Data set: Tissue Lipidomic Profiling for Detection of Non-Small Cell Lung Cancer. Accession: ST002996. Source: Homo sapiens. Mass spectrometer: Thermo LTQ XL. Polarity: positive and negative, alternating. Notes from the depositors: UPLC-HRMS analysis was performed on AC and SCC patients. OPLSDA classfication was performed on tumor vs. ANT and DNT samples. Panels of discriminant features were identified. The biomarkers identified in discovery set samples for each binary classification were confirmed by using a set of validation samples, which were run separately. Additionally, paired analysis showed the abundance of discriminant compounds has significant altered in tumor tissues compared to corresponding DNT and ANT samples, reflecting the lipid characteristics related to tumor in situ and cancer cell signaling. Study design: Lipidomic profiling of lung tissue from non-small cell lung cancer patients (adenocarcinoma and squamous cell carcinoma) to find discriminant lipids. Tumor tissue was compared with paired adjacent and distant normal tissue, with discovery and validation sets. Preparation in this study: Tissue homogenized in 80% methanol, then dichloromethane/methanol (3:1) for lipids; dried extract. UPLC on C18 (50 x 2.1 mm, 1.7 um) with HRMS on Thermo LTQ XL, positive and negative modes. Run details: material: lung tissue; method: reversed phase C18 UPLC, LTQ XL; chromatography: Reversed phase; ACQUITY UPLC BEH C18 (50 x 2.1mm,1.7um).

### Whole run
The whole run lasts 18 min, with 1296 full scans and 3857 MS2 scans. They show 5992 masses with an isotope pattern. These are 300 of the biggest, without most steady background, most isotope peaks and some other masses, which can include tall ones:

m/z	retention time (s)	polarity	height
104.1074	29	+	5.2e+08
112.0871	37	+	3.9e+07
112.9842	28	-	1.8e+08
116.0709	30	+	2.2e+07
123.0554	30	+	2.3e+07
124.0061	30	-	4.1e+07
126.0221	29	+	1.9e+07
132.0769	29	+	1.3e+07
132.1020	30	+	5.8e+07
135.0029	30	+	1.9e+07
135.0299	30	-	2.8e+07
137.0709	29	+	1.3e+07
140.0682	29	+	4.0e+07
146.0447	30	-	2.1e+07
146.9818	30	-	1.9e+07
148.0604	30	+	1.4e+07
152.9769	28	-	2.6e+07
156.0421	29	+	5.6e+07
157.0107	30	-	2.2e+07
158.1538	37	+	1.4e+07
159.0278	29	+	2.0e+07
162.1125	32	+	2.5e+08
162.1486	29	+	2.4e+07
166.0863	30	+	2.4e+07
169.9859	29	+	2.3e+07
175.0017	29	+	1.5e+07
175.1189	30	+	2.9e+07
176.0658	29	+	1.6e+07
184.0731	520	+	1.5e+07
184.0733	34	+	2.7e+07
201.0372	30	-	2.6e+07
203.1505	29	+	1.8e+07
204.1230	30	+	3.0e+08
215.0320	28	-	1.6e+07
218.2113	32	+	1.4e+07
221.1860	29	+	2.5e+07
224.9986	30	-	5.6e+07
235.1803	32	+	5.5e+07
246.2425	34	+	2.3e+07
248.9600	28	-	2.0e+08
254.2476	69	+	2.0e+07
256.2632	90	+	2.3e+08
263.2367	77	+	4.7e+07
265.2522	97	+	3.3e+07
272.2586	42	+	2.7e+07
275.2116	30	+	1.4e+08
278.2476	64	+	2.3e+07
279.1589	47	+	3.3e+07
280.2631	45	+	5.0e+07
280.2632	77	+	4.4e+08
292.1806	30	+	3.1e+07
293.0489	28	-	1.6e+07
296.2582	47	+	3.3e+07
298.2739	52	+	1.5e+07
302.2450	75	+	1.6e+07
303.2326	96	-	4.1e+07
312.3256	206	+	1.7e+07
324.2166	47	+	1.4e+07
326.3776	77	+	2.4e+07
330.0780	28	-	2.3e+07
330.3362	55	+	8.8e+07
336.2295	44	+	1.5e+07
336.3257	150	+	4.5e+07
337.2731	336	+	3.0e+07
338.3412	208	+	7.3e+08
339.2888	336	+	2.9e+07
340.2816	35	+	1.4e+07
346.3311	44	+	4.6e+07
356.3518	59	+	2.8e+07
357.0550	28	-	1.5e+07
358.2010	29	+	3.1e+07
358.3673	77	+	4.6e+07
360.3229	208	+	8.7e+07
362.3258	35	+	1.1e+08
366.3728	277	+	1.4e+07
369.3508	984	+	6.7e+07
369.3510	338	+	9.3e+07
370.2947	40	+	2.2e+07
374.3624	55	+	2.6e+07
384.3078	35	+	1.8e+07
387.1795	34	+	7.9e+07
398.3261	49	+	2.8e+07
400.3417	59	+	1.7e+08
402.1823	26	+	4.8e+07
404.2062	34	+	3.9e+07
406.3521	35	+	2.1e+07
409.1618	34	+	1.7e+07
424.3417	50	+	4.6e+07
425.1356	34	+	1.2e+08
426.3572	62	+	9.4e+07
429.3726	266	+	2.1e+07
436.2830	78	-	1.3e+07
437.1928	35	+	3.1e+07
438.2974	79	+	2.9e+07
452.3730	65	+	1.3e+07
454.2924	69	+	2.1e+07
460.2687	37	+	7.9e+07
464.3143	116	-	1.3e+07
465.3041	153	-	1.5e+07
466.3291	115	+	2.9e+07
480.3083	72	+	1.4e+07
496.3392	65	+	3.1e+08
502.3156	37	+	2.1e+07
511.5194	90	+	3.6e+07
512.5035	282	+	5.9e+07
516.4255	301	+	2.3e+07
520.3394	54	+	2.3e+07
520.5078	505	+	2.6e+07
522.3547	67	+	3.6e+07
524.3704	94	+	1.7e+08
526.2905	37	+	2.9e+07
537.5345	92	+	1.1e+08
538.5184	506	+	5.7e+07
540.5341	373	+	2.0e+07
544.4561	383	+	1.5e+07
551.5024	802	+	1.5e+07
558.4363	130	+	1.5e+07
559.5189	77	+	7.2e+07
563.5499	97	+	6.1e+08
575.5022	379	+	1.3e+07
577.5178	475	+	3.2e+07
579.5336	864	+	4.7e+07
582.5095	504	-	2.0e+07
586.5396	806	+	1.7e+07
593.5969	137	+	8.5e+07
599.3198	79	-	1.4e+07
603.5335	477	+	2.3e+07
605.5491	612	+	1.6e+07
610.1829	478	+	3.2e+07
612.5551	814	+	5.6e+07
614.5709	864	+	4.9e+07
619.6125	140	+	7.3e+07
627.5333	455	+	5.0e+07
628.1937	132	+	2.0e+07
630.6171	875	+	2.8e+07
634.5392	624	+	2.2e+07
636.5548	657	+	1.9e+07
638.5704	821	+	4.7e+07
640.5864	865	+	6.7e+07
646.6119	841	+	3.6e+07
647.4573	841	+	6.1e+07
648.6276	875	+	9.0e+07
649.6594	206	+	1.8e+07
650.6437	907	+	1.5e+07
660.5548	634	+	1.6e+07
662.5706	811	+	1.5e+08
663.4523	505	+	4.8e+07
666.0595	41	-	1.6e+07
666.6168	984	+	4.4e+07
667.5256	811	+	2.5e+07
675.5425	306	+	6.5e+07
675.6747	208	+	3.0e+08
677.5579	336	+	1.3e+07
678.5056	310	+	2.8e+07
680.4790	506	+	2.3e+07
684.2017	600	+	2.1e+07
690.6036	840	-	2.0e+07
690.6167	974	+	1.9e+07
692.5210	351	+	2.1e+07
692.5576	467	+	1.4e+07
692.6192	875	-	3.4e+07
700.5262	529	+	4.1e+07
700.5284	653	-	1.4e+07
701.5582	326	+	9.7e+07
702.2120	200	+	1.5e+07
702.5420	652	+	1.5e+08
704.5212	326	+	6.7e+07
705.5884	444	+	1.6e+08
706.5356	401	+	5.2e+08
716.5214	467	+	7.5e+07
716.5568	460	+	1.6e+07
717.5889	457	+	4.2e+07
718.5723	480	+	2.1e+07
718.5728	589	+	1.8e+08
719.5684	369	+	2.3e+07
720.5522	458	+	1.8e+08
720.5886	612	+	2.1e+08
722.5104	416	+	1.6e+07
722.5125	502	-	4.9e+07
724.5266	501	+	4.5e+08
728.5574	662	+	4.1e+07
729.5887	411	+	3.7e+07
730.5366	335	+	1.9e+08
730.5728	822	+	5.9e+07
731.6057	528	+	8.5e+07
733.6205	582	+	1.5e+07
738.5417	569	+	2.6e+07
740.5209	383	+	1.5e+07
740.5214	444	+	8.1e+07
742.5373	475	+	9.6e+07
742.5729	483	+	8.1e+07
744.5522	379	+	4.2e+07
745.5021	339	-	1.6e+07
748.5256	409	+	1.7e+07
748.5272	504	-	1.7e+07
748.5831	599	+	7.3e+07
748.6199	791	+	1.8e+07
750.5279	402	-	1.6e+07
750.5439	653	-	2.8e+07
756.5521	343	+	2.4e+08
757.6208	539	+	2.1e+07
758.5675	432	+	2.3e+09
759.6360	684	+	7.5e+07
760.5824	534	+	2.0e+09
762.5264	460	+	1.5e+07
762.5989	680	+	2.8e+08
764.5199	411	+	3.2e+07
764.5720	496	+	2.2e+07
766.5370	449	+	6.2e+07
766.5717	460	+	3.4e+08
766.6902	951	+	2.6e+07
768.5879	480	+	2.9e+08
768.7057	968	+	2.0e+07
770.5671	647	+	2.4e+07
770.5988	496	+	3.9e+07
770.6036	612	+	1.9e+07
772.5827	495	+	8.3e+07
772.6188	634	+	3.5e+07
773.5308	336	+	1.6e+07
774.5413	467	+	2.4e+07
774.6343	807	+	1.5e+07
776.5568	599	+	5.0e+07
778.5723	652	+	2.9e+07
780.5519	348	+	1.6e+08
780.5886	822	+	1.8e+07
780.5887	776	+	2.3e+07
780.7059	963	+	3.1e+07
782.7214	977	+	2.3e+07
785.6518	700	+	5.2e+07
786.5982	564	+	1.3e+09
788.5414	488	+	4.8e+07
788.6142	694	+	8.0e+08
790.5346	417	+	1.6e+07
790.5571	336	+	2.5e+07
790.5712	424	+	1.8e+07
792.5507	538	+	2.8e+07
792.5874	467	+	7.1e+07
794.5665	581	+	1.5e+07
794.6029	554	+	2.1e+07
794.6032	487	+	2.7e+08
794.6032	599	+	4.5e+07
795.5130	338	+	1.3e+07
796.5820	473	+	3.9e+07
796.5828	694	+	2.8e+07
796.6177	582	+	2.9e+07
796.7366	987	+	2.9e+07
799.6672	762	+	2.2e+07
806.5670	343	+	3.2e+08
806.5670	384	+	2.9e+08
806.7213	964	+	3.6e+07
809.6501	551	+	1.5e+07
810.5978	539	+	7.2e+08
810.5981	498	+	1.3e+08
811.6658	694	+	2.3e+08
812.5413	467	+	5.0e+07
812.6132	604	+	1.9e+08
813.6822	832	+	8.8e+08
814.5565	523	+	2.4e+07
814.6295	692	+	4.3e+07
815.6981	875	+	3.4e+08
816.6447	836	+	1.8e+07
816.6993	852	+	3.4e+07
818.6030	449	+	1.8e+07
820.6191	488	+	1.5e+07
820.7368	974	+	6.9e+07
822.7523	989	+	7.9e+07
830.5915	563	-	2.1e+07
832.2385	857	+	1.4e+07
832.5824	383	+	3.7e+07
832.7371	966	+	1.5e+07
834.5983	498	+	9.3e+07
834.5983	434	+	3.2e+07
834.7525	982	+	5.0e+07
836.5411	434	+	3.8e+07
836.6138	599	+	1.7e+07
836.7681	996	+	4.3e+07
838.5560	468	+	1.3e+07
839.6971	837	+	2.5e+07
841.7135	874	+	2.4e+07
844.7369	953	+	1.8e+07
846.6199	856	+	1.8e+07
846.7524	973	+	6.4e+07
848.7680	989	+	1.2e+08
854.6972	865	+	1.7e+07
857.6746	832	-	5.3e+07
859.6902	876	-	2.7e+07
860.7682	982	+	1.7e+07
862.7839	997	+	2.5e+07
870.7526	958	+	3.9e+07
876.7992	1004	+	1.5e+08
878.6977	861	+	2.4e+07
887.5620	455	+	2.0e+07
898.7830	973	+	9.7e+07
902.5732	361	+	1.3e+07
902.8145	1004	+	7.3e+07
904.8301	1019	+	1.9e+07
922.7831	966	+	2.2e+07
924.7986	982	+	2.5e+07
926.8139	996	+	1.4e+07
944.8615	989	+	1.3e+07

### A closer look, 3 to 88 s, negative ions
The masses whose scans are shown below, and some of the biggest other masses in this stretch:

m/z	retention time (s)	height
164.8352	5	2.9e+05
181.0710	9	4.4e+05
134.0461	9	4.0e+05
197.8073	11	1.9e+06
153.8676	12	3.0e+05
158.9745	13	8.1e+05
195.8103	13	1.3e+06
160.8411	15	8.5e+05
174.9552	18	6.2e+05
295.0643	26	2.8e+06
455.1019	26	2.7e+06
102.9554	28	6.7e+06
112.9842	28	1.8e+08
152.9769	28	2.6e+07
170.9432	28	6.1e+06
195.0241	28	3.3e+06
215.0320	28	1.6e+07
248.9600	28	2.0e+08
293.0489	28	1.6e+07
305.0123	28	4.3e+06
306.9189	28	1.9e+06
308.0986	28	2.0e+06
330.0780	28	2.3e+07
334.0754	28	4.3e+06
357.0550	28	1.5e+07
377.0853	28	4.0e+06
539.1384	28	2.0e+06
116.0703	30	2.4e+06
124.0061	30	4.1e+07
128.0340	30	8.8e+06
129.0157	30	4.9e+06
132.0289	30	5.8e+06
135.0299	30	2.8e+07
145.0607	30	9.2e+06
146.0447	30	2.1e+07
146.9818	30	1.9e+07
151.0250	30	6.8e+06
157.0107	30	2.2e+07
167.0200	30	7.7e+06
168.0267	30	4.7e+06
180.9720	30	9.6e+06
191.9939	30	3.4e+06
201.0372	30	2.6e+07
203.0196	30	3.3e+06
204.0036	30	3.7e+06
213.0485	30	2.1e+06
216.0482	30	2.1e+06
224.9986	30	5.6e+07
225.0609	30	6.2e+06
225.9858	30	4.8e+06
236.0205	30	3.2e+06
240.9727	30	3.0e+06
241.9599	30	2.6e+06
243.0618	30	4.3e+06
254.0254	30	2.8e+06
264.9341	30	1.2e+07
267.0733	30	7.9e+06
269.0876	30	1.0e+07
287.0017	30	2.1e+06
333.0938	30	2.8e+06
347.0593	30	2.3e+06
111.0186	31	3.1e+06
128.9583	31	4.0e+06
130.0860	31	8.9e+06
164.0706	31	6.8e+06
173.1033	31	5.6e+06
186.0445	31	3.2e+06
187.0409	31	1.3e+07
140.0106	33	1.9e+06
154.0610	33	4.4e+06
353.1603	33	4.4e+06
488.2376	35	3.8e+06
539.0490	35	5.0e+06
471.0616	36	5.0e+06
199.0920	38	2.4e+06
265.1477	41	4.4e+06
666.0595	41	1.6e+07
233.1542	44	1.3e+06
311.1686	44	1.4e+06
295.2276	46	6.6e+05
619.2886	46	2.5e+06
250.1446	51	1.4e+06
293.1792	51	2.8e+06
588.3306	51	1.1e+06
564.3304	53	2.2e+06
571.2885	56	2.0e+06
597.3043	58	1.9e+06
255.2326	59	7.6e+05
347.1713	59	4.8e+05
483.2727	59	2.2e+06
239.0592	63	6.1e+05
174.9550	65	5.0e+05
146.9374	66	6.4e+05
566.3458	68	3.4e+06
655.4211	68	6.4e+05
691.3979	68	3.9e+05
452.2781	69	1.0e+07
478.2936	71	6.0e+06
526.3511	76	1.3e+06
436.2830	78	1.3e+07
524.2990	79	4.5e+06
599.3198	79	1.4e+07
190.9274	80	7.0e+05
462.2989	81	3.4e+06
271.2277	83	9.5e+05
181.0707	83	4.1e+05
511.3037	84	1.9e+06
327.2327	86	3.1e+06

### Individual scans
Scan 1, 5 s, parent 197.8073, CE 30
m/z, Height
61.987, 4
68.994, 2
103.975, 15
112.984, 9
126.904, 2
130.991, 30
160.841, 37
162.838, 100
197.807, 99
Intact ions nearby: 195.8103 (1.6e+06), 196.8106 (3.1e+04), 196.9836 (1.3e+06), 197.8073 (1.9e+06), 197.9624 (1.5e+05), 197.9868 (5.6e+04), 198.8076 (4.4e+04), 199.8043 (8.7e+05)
Likely inorganic or metal-containing ion. (p = 0.80)

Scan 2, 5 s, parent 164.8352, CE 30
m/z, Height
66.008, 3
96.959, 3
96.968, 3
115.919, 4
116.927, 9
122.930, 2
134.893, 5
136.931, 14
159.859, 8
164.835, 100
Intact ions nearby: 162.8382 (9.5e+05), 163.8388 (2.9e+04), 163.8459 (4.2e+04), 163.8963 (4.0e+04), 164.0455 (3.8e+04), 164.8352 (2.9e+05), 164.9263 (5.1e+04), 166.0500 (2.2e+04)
Likely inorganic or metal-containing ion. (p = 0.65)

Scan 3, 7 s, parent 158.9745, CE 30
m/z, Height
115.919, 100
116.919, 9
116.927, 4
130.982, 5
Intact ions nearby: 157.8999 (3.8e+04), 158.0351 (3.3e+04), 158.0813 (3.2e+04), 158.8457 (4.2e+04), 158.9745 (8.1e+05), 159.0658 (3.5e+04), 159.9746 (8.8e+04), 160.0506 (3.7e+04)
Likely inorganic or metal-containing ion. (p = 0.80)

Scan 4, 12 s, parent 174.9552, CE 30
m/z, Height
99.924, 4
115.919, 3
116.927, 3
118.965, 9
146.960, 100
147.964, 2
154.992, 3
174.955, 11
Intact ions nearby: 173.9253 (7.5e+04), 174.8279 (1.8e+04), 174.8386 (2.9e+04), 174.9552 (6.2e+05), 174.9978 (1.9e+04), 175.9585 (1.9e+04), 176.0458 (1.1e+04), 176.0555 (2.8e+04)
Probably not a sample metabolite as such: calcium adduct ion, CaC3H3O6-. (p = 0.89)

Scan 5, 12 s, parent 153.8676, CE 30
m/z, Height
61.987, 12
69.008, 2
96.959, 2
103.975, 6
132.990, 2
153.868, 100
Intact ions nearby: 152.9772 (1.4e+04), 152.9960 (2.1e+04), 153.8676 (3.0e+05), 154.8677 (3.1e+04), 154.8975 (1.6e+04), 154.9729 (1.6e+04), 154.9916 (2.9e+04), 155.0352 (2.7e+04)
Likely inorganic or metal-containing ion. (p = 0.65)

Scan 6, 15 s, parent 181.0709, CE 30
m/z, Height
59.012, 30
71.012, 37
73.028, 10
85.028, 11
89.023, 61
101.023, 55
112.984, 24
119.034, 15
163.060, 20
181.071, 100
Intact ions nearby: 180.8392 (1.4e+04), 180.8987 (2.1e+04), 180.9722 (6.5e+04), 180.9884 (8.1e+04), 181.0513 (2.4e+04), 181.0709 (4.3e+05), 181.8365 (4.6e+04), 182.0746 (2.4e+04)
Precursor loses H2O to 163.060. Best ion formula, uncertain: C6H13O6-. This spectrum alone may not be enough to confirm it.

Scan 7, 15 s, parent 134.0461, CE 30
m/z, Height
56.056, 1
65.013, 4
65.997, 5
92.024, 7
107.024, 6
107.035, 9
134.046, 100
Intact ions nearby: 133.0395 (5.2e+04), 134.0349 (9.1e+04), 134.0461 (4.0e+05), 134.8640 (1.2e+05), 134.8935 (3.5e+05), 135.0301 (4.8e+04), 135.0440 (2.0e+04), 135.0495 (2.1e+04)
Precursor loses HCN to 107.035. Low-mass fragments fit 107.035 C3H7O4-.

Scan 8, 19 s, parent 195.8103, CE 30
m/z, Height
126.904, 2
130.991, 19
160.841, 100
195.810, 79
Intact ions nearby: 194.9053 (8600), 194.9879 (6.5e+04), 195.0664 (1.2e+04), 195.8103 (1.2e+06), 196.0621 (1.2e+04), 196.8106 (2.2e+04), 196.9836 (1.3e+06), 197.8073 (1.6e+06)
Likely inorganic or metal-containing ion. (p = 0.80)

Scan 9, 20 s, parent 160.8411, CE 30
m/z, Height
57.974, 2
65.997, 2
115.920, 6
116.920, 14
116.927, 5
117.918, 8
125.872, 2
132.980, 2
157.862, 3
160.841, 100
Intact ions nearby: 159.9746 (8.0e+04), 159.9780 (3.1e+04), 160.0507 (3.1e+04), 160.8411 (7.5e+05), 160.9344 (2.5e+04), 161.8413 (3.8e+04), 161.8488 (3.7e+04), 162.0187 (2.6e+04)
Likely inorganic or metal-containing ion. (p = 0.80)

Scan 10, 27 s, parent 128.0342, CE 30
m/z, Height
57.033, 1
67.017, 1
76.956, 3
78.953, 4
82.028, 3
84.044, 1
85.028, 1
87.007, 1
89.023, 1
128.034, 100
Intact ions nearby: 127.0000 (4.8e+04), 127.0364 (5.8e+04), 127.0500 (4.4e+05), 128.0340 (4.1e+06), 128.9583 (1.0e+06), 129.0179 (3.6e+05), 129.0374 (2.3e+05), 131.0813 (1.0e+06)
Precursor loses HNCO to 85.028, CO2 to 84.044, CH2O2 to 82.028.

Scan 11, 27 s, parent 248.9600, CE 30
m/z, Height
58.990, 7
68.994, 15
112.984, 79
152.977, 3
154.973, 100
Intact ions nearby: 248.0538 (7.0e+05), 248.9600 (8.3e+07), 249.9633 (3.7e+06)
Likely inorganic or metal-containing ion. (p = 0.80)

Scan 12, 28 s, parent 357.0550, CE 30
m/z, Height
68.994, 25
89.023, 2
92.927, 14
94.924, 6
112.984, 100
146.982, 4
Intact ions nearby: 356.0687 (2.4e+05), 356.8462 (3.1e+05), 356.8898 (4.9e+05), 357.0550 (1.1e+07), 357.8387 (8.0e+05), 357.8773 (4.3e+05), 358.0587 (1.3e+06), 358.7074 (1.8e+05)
Likely inorganic or metal-containing ion. (p = 0.80)

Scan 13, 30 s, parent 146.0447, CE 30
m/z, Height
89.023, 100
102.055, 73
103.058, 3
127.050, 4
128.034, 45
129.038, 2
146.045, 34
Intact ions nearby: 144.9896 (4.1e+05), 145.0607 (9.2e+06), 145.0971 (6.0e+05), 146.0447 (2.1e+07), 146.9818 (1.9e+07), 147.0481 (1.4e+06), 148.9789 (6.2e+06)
Precursor loses H2O to 128.034, CO2 to 102.055.

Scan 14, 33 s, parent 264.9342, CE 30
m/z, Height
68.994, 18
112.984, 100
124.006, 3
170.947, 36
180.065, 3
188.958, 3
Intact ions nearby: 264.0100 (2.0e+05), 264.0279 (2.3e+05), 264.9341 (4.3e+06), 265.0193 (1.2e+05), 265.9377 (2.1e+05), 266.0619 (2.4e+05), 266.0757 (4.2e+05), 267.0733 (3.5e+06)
Likely inorganic or metal-containing ion. (p = 0.80)

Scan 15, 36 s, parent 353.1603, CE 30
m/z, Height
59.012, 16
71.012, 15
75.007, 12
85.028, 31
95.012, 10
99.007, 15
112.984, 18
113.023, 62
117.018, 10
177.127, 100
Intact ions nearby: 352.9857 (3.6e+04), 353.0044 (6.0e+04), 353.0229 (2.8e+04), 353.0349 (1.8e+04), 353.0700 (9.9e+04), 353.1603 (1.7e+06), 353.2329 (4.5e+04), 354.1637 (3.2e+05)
Precursor loses C6H8O6 to 177.127. Best ion formula, uncertain: C18H25O7-. This spectrum alone may not be enough to confirm it.

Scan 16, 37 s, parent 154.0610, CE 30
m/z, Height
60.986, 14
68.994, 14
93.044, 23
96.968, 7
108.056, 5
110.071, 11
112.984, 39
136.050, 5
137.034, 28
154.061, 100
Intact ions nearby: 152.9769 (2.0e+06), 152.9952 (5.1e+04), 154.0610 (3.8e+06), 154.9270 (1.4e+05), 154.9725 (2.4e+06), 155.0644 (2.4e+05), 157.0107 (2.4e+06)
Precursor loses NH3 to 137.034, H2O to 136.050, CO2 to 110.071, CH2O2 to 108.056.

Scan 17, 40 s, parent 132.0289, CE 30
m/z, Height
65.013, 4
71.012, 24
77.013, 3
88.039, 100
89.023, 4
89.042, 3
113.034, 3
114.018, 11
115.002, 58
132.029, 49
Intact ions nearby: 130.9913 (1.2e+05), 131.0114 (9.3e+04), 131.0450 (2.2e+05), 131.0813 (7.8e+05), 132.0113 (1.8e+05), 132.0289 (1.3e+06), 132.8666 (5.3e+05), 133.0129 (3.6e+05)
Precursor loses NH3 to 115.002, H2O to 114.018, CO2 to 88.039.

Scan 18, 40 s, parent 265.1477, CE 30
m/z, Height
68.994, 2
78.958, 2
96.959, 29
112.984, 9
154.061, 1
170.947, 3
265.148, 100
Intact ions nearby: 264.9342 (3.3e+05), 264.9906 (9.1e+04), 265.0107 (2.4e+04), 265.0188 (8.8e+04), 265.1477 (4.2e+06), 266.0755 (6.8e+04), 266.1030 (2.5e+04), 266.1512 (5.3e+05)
Best ion formula, uncertain: C12H25O4S-. This spectrum alone may not be enough to confirm it.

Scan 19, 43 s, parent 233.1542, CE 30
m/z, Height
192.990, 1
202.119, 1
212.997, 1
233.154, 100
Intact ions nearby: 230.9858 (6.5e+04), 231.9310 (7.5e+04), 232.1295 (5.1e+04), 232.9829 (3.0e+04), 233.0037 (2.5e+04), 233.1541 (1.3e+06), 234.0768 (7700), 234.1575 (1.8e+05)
Best ion formula, uncertain: C15H21O2-.

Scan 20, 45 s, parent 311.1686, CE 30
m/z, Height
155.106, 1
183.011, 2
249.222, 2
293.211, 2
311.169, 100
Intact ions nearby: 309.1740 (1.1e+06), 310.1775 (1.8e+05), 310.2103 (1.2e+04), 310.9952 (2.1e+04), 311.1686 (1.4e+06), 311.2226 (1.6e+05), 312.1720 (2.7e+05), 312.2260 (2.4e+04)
Best ion formula, uncertain: C17H27O3S-. This spectrum alone may not be enough to confirm it.

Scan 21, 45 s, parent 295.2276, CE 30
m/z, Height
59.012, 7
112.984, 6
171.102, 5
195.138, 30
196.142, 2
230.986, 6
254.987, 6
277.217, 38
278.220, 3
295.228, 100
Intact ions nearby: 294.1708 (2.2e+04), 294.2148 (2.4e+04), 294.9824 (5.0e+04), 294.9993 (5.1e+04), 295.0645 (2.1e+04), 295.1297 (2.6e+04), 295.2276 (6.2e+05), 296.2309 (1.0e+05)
Precursor loses H2O to 277.217. Candidate ion formulas, none certain: C18H31O3-, score 0.92. If right, neutral C18H32O3, [M-H]-. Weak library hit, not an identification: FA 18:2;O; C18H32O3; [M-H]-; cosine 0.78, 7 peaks.

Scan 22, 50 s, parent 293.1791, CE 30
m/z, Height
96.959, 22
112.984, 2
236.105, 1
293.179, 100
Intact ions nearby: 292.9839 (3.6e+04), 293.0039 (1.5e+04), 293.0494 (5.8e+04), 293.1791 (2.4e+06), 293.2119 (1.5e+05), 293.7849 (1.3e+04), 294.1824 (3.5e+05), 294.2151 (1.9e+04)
Ion C14H29O4S-, likely [M-H]- of C14H30O4S; structure open.

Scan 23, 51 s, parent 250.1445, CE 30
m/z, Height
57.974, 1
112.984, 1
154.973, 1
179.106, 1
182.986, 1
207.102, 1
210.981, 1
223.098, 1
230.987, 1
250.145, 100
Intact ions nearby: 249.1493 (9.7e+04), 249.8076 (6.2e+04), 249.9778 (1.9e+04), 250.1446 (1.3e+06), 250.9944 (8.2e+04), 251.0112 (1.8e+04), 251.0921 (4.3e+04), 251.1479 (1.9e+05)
Best ion formula, uncertain: C14H20NO3-. This spectrum alone may not be enough to confirm it.

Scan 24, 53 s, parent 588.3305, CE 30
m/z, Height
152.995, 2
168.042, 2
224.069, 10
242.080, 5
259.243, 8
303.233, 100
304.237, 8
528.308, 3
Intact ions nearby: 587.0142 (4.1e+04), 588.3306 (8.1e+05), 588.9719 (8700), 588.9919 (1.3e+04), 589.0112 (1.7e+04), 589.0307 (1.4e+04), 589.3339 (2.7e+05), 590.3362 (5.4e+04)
Tentatively the lipid LPC 20:4 (C28H50NO7P, [M+HCOO]-). (p = 0.56)

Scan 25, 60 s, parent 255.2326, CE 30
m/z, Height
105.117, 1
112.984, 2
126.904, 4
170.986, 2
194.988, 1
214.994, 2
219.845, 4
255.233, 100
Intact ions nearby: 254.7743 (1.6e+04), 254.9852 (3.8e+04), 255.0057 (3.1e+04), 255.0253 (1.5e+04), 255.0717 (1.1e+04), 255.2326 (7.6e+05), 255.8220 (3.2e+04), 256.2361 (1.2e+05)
Best ion formula, uncertain: C16H31O2-. May be an in-source fragment.

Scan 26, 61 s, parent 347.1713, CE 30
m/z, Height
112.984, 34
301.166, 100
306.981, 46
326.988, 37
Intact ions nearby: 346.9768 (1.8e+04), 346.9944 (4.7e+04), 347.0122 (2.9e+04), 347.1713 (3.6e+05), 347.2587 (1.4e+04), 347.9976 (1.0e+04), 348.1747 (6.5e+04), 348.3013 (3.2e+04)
Precursor loses CH2O2 to 301.166. Best ion formula, uncertain: C16H27O8-. Some main peaks are unassigned, so the spectrum may be mixed.

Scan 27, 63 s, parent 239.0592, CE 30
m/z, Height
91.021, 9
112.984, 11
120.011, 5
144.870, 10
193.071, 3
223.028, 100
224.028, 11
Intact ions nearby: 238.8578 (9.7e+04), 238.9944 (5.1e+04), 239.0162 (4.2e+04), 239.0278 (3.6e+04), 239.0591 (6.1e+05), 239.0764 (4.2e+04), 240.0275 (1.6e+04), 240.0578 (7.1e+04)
Candidate ion formulas, none certain: C8H15O6S-, score 0.31.

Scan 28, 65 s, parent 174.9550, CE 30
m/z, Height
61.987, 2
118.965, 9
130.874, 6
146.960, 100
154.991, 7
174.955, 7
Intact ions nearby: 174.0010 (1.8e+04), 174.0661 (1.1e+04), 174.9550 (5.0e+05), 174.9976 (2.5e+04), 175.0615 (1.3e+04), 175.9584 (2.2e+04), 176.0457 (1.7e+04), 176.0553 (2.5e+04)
Probably not a sample metabolite as such: calcium adduct ion, CaC3H3O6-. (p = 0.89)

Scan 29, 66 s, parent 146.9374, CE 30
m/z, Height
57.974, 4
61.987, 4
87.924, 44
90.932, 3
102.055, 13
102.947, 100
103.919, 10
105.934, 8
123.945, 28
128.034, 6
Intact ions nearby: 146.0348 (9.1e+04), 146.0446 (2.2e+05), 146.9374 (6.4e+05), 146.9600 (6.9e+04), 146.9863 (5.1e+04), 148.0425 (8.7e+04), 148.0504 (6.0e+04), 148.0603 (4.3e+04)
Likely inorganic or metal-containing ion. (p = 0.80)

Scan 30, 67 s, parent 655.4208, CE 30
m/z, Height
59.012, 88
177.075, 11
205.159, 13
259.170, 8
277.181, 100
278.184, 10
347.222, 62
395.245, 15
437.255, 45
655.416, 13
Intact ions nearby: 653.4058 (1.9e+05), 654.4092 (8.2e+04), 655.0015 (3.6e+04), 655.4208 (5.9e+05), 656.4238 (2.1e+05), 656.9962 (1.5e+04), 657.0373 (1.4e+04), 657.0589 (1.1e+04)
Likely CC(C)(C)c1cc(CCC(=O)OCC(CO)(CO)COC(=O)CCc2cc(C(C)(C)C)c(O)c(C(C)(C)C)c2)cc(C(C)(C)C)c1O (C39H60O8, [M-H]-). (p = 0.71).
Chance of each structure for C39H60O8 [M-H]-:
  CC(C)(C)c1cc(CCC(=O)OCC(CO)(CO)COC(=O)CCc2cc(C(C)(C)C)c(O)c(C(C)(C)C)c2)cc(C(C)(C)C)c1O (71%)
  other (29%)

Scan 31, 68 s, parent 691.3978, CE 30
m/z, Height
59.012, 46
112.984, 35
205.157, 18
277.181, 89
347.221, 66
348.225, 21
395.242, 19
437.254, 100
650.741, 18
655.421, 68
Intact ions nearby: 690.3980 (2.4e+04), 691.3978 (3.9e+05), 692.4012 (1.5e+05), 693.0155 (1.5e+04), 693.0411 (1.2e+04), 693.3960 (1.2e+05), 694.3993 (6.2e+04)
Elutes with scan 30, and the two masses fit one molecule, C39H60O8, as [M-H]- there and [M+Cl]- here. Precursor loses HCl to 655.421. [M+Cl]- of C39H60O8; best candidate, uncertain: CC(C)(C)c1cc(CCC(=O)OCC(CO)(CO)COC(=O)CCc2cc(C(C)(C)C)c(O)c(C(C)(C)C)c2)cc(C(C)(C)C)c1O. (p = 0.52).
Chance of each structure for C39H60O8 [M+Cl]-:
  CC(C)(C)c1cc(CCC(=O)OCC(CO)(CO)COC(=O)CCc2cc(C(C)(C)C)c(O)c(C(C)(C)C)c2)cc(C(C)(C)C)c1O (52%)
  other (48%)

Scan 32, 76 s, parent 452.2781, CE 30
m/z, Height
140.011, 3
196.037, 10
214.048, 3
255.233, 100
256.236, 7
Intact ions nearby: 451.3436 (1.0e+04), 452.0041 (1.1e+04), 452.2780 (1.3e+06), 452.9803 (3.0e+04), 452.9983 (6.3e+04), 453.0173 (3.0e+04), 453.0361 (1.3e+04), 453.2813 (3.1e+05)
Lipid: LPE 16:0 (C21H44NO7P, [M-H]-).

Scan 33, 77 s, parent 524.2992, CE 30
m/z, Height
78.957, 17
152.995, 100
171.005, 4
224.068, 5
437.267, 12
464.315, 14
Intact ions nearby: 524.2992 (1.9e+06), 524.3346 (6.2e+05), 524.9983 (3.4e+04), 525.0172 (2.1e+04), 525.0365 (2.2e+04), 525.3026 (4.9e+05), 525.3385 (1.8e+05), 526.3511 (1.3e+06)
Ion formula C24H47NO9P-; adduct and structure open. This ion alone may not settle the call.

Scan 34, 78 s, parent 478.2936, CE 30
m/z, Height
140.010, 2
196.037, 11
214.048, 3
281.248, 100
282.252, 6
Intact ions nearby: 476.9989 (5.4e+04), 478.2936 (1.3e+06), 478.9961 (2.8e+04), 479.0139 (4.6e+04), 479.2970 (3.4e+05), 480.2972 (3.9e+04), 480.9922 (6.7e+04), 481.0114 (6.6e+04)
LPE 18:1, C23H46NO7P, [M-H]-; lysophosphatidylethanolamine by its class-specific fragments.

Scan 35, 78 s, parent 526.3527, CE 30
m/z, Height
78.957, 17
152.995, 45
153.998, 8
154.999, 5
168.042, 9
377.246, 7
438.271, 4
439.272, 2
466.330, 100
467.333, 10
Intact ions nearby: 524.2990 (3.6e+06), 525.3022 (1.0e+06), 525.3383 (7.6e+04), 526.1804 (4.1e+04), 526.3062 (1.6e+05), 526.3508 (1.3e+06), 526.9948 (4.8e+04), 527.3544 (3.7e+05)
Tentatively the lipid LPC O-16:0 (C24H52NO6P, [M+HCOO]-). (p = 0.53)

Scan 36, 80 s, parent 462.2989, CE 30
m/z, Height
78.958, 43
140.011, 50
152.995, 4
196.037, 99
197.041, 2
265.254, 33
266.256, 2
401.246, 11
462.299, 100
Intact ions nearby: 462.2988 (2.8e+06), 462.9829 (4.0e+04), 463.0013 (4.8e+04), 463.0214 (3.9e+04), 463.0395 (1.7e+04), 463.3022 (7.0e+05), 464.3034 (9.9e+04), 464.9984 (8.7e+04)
Ion formula C23H45NO6P-; adduct and structure open. (p = 0.99) Class: Glycerophospholipids.

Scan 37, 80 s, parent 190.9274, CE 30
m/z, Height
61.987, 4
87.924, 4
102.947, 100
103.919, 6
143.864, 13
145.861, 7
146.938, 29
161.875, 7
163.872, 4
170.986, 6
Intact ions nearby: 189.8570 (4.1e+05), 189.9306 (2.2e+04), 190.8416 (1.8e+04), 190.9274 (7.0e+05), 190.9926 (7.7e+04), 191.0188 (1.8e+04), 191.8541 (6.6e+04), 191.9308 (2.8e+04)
Likely inorganic or metal-containing ion. (p = 0.80)

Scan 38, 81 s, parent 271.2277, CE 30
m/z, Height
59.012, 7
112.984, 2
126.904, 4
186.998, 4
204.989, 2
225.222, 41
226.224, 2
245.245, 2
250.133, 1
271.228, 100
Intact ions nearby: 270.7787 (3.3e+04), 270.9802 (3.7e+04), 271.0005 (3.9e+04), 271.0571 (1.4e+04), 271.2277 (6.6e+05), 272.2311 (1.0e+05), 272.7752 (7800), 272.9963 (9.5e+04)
Ion formula C16H31O3-; adduct and structure open. (p = 0.98) Class: Fatty Acyls.

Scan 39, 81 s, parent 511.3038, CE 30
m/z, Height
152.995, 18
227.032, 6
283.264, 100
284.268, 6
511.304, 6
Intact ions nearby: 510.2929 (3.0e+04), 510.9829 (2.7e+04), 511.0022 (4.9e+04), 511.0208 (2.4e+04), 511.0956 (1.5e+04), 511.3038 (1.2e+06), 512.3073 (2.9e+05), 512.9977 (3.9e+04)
Lipid: LPG 18:0 (C24H49O9P, [M-H]-).

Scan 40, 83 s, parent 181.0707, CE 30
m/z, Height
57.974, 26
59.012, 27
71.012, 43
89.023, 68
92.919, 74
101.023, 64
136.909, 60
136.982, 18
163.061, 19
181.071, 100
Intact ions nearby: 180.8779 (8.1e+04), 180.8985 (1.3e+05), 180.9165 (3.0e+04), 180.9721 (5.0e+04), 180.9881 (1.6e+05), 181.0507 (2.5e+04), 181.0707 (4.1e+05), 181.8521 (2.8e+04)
Ion formula C6H13O6-; adduct and structure open. The spectrum may be mixed.

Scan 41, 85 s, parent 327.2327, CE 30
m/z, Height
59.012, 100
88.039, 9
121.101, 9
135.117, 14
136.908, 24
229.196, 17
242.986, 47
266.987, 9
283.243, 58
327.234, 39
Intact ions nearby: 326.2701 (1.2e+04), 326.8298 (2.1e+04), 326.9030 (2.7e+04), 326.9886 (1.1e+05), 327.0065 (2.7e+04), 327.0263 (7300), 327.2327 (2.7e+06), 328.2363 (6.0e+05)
Precursor loses CO2 to 283.243. Best ion formula, uncertain: C22H31O2-. This spectrum alone may not be enough to confirm it.

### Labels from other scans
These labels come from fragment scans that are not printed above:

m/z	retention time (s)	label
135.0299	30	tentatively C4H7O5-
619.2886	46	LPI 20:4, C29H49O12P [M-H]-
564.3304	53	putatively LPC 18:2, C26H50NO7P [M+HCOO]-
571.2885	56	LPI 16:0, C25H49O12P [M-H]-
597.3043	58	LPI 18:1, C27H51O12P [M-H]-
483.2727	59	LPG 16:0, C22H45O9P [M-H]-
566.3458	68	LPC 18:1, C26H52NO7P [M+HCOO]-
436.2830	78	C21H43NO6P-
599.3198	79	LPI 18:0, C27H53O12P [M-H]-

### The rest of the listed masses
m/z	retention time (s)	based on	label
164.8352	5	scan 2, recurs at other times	probably an inorganic or metal-containing ion (perhaps background, or a peak's tail)
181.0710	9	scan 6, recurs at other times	tentatively C6H13O6- (perhaps background, or a peak's tail)
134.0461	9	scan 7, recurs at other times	unassigned (perhaps background, or a peak's tail)
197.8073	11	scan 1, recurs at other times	probably an inorganic or metal-containing ion (perhaps background, or a peak's tail)
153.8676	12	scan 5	probably an inorganic or metal-containing ion
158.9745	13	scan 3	probably an inorganic or metal-containing ion
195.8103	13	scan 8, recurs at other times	probably an inorganic or metal-containing ion (perhaps background, or a peak's tail)
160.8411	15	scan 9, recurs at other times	probably an inorganic or metal-containing ion (perhaps background, or a peak's tail)
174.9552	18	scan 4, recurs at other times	probably a calcium adduct ion (perhaps background, or a peak's tail)
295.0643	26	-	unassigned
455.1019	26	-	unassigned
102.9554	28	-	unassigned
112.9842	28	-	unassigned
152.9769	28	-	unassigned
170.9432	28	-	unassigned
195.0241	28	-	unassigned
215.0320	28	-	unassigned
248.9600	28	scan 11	probably an inorganic or metal-containing ion
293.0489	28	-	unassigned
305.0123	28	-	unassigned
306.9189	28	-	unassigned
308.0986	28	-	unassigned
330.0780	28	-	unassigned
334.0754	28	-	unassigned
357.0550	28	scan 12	probably an inorganic or metal-containing ion
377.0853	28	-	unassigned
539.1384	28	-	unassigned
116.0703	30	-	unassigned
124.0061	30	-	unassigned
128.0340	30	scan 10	unassigned
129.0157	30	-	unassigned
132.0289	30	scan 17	unassigned
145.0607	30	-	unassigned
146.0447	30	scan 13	unassigned
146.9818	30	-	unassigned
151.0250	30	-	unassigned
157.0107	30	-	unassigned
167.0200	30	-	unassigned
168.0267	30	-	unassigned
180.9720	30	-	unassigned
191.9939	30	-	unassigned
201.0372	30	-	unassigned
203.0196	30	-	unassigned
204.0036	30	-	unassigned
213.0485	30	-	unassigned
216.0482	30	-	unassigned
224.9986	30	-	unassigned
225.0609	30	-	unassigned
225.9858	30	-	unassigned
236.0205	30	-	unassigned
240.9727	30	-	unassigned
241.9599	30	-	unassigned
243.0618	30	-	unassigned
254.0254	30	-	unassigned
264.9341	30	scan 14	probably an inorganic or metal-containing ion
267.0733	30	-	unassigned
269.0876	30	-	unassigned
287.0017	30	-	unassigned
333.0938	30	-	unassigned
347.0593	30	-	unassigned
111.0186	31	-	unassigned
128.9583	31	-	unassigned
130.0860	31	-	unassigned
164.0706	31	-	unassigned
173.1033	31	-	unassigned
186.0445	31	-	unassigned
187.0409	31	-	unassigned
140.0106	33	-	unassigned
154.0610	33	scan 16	unassigned
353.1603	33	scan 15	tentatively C18H25O7-
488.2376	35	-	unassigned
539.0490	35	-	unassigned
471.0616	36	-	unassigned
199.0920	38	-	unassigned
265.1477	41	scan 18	tentatively C12H25O4S-
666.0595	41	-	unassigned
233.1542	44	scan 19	tentatively C15H21O2-
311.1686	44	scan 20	tentatively C17H27O3S-
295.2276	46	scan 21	unassigned
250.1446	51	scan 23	tentatively C14H20NO3-
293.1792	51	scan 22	probably C14H30O4S [M-H]-
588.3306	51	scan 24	tentatively LPC 20:4, C28H50NO7P [M+HCOO]-
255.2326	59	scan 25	tentatively C16H31O2-
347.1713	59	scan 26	tentatively C16H27O8- (the spectrum may be mixed)
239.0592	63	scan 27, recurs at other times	unassigned (perhaps background, or a peak's tail)
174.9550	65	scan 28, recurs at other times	probably a calcium adduct ion (perhaps background, or a peak's tail)
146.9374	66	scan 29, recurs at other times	probably an inorganic or metal-containing ion (perhaps background, or a peak's tail)
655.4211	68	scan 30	likely CC(C)(C)c1cc(CCC(=O)OCC(CO)(CO)COC(=O)CCc2cc(C(C)(C)C)c(O)c(C(C)(C)C)c2)cc(C(C)(C)C)c1O, C39H60O8 [M-H]-, usually a lab contaminant
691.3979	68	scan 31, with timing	probably [M+Cl]- of the molecule that gives 655.4211 (C39H60O8), usually a lab contaminant
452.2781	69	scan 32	LPE 16:0, C21H44NO7P [M-H]-
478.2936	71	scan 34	LPE 18:1, C23H46NO7P [M-H]-
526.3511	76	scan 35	tentatively LPC O-16:0, C24H52NO6P [M+HCOO]-
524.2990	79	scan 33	probably C24H47NO9P-
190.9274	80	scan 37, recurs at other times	probably an inorganic or metal-containing ion (perhaps background, or a peak's tail)
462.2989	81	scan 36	C23H45NO6P-
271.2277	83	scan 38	C16H31O3-
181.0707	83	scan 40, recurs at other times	probably C6H13O6- (the spectrum may be mixed) (perhaps background, or a peak's tail)
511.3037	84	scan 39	LPG 18:0, C24H49O9P [M-H]-
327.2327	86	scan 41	tentatively C22H31O2-

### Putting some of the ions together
- At 68 s, 2 masses probably come from one molecule, likely CC(C)(C)c1cc(CCC(=O)OCC(CO)(CO)COC(=O)CCc2cc(C(C)(C)C)c(O)c(C(C)(C)C)c2)cc(C(C)(C)C)c1O (C39H60O8), usually a lab contaminant: 655.4211 [M-H]- and 691.3979 [M+Cl]-.